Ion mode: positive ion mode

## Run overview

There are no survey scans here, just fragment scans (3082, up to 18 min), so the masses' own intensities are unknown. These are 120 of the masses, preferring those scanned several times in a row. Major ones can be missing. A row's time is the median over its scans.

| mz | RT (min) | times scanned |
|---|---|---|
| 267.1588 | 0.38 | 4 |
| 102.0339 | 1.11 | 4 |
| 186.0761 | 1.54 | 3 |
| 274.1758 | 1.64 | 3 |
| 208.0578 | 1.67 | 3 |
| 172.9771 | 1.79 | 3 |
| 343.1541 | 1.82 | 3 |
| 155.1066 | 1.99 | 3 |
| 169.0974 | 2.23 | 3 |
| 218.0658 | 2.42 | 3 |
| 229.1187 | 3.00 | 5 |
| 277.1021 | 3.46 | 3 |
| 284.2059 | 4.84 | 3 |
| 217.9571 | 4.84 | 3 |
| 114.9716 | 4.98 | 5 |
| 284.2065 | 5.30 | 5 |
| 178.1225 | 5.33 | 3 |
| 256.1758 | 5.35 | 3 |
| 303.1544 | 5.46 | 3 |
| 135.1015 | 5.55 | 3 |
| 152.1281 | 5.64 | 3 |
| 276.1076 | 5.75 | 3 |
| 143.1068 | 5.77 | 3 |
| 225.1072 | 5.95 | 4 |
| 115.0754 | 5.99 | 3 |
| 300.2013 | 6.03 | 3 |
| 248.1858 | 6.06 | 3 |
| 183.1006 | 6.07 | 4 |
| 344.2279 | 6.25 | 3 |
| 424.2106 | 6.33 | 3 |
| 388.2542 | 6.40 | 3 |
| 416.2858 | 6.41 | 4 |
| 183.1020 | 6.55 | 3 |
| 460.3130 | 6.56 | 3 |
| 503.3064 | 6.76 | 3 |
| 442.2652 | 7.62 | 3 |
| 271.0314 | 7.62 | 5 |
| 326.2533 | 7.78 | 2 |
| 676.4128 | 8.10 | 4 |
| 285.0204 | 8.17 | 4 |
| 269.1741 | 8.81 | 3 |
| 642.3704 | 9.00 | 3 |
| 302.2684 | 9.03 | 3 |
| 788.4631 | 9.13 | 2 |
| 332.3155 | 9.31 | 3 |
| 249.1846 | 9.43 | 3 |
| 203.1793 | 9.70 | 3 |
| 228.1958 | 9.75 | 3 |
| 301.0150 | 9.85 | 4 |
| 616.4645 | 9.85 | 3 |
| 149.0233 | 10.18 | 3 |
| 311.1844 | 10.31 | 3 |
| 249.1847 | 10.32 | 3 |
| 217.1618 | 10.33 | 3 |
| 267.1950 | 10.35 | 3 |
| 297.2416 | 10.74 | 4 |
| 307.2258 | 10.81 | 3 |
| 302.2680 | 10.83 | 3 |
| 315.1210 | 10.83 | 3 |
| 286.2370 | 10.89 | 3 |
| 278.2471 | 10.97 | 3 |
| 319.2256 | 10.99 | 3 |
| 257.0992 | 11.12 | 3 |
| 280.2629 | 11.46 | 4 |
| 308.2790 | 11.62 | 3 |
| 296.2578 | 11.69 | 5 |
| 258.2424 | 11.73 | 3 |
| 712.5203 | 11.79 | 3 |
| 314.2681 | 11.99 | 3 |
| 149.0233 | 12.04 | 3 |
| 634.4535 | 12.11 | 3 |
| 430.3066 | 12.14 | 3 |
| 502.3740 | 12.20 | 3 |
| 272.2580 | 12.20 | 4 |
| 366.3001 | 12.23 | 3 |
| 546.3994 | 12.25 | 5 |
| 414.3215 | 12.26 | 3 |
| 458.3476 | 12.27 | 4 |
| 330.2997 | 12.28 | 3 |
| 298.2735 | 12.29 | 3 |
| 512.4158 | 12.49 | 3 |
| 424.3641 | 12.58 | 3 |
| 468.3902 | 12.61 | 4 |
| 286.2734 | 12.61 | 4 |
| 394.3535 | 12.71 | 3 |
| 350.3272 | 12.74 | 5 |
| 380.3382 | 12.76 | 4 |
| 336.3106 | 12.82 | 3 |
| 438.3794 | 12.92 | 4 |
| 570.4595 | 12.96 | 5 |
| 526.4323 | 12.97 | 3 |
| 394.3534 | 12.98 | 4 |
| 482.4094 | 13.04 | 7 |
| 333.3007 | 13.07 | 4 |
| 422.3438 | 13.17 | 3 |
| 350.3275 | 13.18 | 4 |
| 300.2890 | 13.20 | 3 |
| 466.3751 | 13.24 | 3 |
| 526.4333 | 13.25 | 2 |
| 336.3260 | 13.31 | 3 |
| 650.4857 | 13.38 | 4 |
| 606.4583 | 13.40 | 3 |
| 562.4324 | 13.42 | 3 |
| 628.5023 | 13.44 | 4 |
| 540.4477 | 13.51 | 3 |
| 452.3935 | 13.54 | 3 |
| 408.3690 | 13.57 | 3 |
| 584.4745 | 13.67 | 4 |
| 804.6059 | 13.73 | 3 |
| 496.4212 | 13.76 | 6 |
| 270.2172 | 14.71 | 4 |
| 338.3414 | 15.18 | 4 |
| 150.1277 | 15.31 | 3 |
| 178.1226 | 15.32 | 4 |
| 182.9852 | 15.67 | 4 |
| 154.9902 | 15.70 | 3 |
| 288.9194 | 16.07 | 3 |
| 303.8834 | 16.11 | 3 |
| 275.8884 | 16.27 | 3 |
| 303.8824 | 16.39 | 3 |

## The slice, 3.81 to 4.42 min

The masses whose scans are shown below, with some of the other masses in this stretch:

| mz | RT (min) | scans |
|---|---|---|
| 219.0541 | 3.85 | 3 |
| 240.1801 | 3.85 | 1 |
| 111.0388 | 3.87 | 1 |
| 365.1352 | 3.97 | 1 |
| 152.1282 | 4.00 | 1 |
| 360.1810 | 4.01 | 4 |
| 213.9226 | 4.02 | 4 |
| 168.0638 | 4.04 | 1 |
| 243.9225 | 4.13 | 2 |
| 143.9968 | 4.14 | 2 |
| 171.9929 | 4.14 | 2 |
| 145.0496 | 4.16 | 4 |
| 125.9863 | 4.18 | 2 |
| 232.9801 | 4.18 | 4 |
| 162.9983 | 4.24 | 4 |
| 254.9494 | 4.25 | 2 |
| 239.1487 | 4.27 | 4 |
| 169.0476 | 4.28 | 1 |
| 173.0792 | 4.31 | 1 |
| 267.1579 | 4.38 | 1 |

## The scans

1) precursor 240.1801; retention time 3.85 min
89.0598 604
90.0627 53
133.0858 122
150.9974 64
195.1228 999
[M+NH4]+ of C10H22O5; best candidate, uncertain: 3,6,9,12-Tetraoxatetradecan-1-ol, CCOCCOCCOCCOCCO. A better scan would help confirm this. Estimated probability 0.59.
Peak assignments:
m/z 195.1228 C8H19O5+ loss of C2H7N
m/z 89.0598 C4H9O2+
Possible structures for C10H22O5 [M+NH4]+ (probability):
3,6,9,12-Tetraoxatetradecan-1-ol, CCOCCOCCOCCOCCO, p=59%
other, p=41%

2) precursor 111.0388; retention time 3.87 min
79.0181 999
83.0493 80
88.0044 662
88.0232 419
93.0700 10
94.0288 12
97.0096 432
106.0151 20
Formula: undetermined. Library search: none.

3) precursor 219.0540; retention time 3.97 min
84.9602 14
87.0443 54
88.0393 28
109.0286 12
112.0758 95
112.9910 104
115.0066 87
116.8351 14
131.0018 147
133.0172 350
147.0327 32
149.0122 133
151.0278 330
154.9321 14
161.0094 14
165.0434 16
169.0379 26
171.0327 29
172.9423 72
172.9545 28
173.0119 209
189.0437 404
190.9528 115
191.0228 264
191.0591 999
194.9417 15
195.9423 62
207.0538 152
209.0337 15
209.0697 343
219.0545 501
Reads as calcium adduct ion (CaC7H15O5+). Estimated probability 0.96.

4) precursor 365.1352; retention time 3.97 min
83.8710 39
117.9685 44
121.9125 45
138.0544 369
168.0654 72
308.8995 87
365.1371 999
Ion formula C20H22NaO5+; adduct and structure open. Another ion of the same compound would help confirm this.

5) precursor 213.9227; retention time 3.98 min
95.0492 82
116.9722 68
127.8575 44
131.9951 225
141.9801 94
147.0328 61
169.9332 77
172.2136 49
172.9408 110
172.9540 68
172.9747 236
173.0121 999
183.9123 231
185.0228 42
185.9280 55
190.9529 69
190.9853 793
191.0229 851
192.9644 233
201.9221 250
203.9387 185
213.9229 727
Reads as inorganic or metal-containing ion. A better scan would help confirm this. Estimated probability 0.76.

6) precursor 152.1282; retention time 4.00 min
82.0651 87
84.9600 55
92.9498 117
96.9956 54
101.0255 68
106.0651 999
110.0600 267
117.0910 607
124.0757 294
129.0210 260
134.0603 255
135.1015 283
Tentative composition C6H18NO3+. The call may need more than this one scan.

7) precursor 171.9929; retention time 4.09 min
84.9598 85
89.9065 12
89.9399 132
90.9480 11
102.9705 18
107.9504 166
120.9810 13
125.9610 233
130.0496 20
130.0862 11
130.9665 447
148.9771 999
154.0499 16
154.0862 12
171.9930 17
Reads as inorganic or metal-containing ion. Estimated probability 0.80.

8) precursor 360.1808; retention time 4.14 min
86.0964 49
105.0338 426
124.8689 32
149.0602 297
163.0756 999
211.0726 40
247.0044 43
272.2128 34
Tentative composition C20H26NO5+. Estimated probability 0.63.
Peak assignments:
m/z 163.0756 C10H11O2+ loss of C10H15NO3
m/z 149.0602 C9H9O2+
m/z 105.0338 C7H5O+
Possible structures for C20H22O5 [M+NH4]+ (probability):
Di(propylene glycol) dibenzoate, CC(COCC(C)OC(=O)c1ccccc1)OC(=O)c1ccccc1, p=29%
2-(2-benzoyloxypropoxy)propyl benzoate, CC(COC(=O)c1ccccc1)OCC(C)OC(=O)c1ccccc1, p=19%
2-(1-benzoyloxypropan-2-yloxy)propyl benzoate, CC(COC(=O)c1ccccc1)OC(C)COC(=O)c1ccccc1, p=6%
3-(3-benzoyloxypropoxy)propyl benzoate, O=C(OCCCOCCCOC(=O)c1ccccc1)c1ccccc1, p=4%
other, p=42%

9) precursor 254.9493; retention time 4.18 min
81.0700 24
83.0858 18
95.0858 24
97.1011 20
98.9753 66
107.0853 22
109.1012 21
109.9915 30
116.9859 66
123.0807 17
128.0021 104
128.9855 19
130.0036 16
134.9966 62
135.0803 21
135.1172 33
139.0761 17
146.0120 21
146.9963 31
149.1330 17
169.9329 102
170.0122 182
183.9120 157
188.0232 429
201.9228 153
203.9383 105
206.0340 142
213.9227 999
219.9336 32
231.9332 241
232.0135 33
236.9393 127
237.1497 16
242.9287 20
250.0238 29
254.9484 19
Reads as inorganic or metal-containing ion. A better scan would help confirm this. Estimated probability 0.78.

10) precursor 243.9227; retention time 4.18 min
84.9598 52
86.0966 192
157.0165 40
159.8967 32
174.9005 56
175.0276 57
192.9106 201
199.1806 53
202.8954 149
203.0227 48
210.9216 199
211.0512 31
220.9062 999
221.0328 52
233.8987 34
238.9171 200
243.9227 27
Reads as inorganic or metal-containing ion. Estimated probability 0.80.

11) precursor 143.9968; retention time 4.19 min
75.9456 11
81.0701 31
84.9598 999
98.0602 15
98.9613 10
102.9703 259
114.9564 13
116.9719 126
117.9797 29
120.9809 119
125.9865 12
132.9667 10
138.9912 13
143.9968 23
Reads as inorganic or metal-containing ion. Estimated probability 0.80.

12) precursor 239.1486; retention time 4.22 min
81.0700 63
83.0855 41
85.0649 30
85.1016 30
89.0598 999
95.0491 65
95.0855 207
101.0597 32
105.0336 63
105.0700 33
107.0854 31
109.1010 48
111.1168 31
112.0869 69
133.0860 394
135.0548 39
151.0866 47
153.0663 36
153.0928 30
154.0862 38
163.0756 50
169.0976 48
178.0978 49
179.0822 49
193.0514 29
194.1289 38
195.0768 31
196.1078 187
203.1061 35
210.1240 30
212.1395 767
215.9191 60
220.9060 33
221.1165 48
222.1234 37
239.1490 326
Likely pentaethylene glycol, OCCOCCOCCOCCOCCO (C10H22O6, [M+H]+). A better scan would help confirm this. Estimated probability 0.84.
Peak assignments:
m/z 239.1490 precursor
m/z 133.0860 C6H13O3+ (piece *CCOCCOCCO)
m/z 109.1010 C8H13+
m/z 105.0336 C7H5O+
m/z 95.0855 C7H11+
m/z 95.0491 C6H7O+
m/z 89.0598 C4H9O2+ (piece *CCOCCO)
m/z 83.0855 C6H11+
m/z 81.0700 C6H9+
Possible structures for C10H22O6 [M+H]+ (probability):
pentaethylene glycol, OCCOCCOCCOCCOCCO, p=84%
other, p=16%

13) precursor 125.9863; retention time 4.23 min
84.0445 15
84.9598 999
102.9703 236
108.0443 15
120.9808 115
Reads as calcium adduct ion (CaC3H4NO2+). Estimated probability 0.65.

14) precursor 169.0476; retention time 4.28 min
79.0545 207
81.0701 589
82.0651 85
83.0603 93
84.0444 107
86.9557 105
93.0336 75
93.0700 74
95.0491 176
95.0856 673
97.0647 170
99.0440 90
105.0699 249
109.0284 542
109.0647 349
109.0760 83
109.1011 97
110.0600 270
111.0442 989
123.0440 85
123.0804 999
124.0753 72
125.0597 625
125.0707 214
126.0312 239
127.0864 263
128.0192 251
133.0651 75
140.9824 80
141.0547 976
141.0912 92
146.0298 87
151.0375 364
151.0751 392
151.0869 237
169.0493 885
Mass differences fit H2O to 151.0375. Formula: undetermined. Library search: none.

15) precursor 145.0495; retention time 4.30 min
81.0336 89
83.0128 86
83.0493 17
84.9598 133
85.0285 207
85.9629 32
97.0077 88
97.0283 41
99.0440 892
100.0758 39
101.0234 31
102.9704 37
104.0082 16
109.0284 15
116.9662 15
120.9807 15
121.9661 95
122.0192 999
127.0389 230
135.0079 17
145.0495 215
Ion formula C6H9O4+; adduct and structure open. Estimated probability 1.00.
Peak assignments:
m/z 145.0495 precursor
m/z 127.0389 C6H7O3+ loss of H2O
m/z 99.0440 C5H7O2+ loss of CH2O2
m/z 97.0283 C5H5O2+ loss of CH4O2
m/z 85.0285 C4H5O2+ loss of C2H4O2
m/z 83.0128 C4H3O2+ loss of C2H6O2
m/z 81.0336 C5H5O+ loss of CH2O2 + H2O

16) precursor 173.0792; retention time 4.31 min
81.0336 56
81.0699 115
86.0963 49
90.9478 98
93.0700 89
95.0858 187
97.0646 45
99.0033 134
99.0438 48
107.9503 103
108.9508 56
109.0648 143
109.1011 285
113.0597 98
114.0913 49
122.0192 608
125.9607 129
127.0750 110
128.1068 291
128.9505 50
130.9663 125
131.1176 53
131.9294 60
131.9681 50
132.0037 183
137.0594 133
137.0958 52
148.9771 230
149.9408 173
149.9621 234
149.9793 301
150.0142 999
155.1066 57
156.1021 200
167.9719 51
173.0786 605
Tentative composition C6H14NaO4+. The call may need more than this one scan. Much of the strong signal is not assigned to this ion.

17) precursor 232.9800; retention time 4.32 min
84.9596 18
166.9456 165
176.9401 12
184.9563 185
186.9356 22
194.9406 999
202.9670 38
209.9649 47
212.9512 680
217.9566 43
Reads as inorganic or metal-containing ion. Estimated probability 0.80.

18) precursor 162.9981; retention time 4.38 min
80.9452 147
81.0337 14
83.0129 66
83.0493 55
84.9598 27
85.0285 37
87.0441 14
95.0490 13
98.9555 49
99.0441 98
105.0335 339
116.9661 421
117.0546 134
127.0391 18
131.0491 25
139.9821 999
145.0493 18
Reads as inorganic or metal-containing ion. Estimated probability 0.80.

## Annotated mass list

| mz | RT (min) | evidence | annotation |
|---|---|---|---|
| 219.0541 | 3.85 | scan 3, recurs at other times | probably a calcium adduct ion (perhaps background, or a peak's tail) |
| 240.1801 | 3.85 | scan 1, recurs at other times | tentatively 3,6,9,12-Tetraoxatetradecan-1-ol, C10H22O5 [M+NH4]+, usually a lab contaminant (perhaps background, or a peak's tail) |
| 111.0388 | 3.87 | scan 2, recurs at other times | unknown (perhaps background, or a peak's tail) |
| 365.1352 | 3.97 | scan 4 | probably C20H22NaO5+ |
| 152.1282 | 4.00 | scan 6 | tentatively C6H18NO3+ |
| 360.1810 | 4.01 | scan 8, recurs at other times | tentatively C20H26NO5+ (perhaps background, or a peak's tail) |
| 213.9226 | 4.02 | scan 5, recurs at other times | probably an inorganic or metal-containing ion (perhaps background, or a peak's tail) |
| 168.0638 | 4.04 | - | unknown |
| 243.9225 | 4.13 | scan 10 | probably an inorganic or metal-containing ion |
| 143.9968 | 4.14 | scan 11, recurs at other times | probably an inorganic or metal-containing ion (perhaps background, or a peak's tail) |
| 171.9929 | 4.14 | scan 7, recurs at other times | probably an inorganic or metal-containing ion (perhaps background, or a peak's tail) |
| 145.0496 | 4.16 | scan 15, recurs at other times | C6H9O4+ (perhaps background, or a peak's tail) |
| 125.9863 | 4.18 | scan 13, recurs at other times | probably a calcium adduct ion (perhaps background, or a peak's tail) |
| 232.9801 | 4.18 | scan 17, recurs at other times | probably an inorganic or metal-containing ion (perhaps background, or a peak's tail) |
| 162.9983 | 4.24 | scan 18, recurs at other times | probably an inorganic or metal-containing ion (perhaps background, or a peak's tail) |
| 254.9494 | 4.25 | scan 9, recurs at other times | probably an inorganic or metal-containing ion (perhaps background, or a peak's tail) |
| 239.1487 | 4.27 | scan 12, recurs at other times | likely pentaethylene glycol, C10H22O6 [M+H]+, usually a lab contaminant (perhaps background, or a peak's tail) |
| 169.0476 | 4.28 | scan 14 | unknown |
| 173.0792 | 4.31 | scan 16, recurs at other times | tentatively C6H14NaO4+ (the spectrum may be mixed) (perhaps background, or a peak's tail) |
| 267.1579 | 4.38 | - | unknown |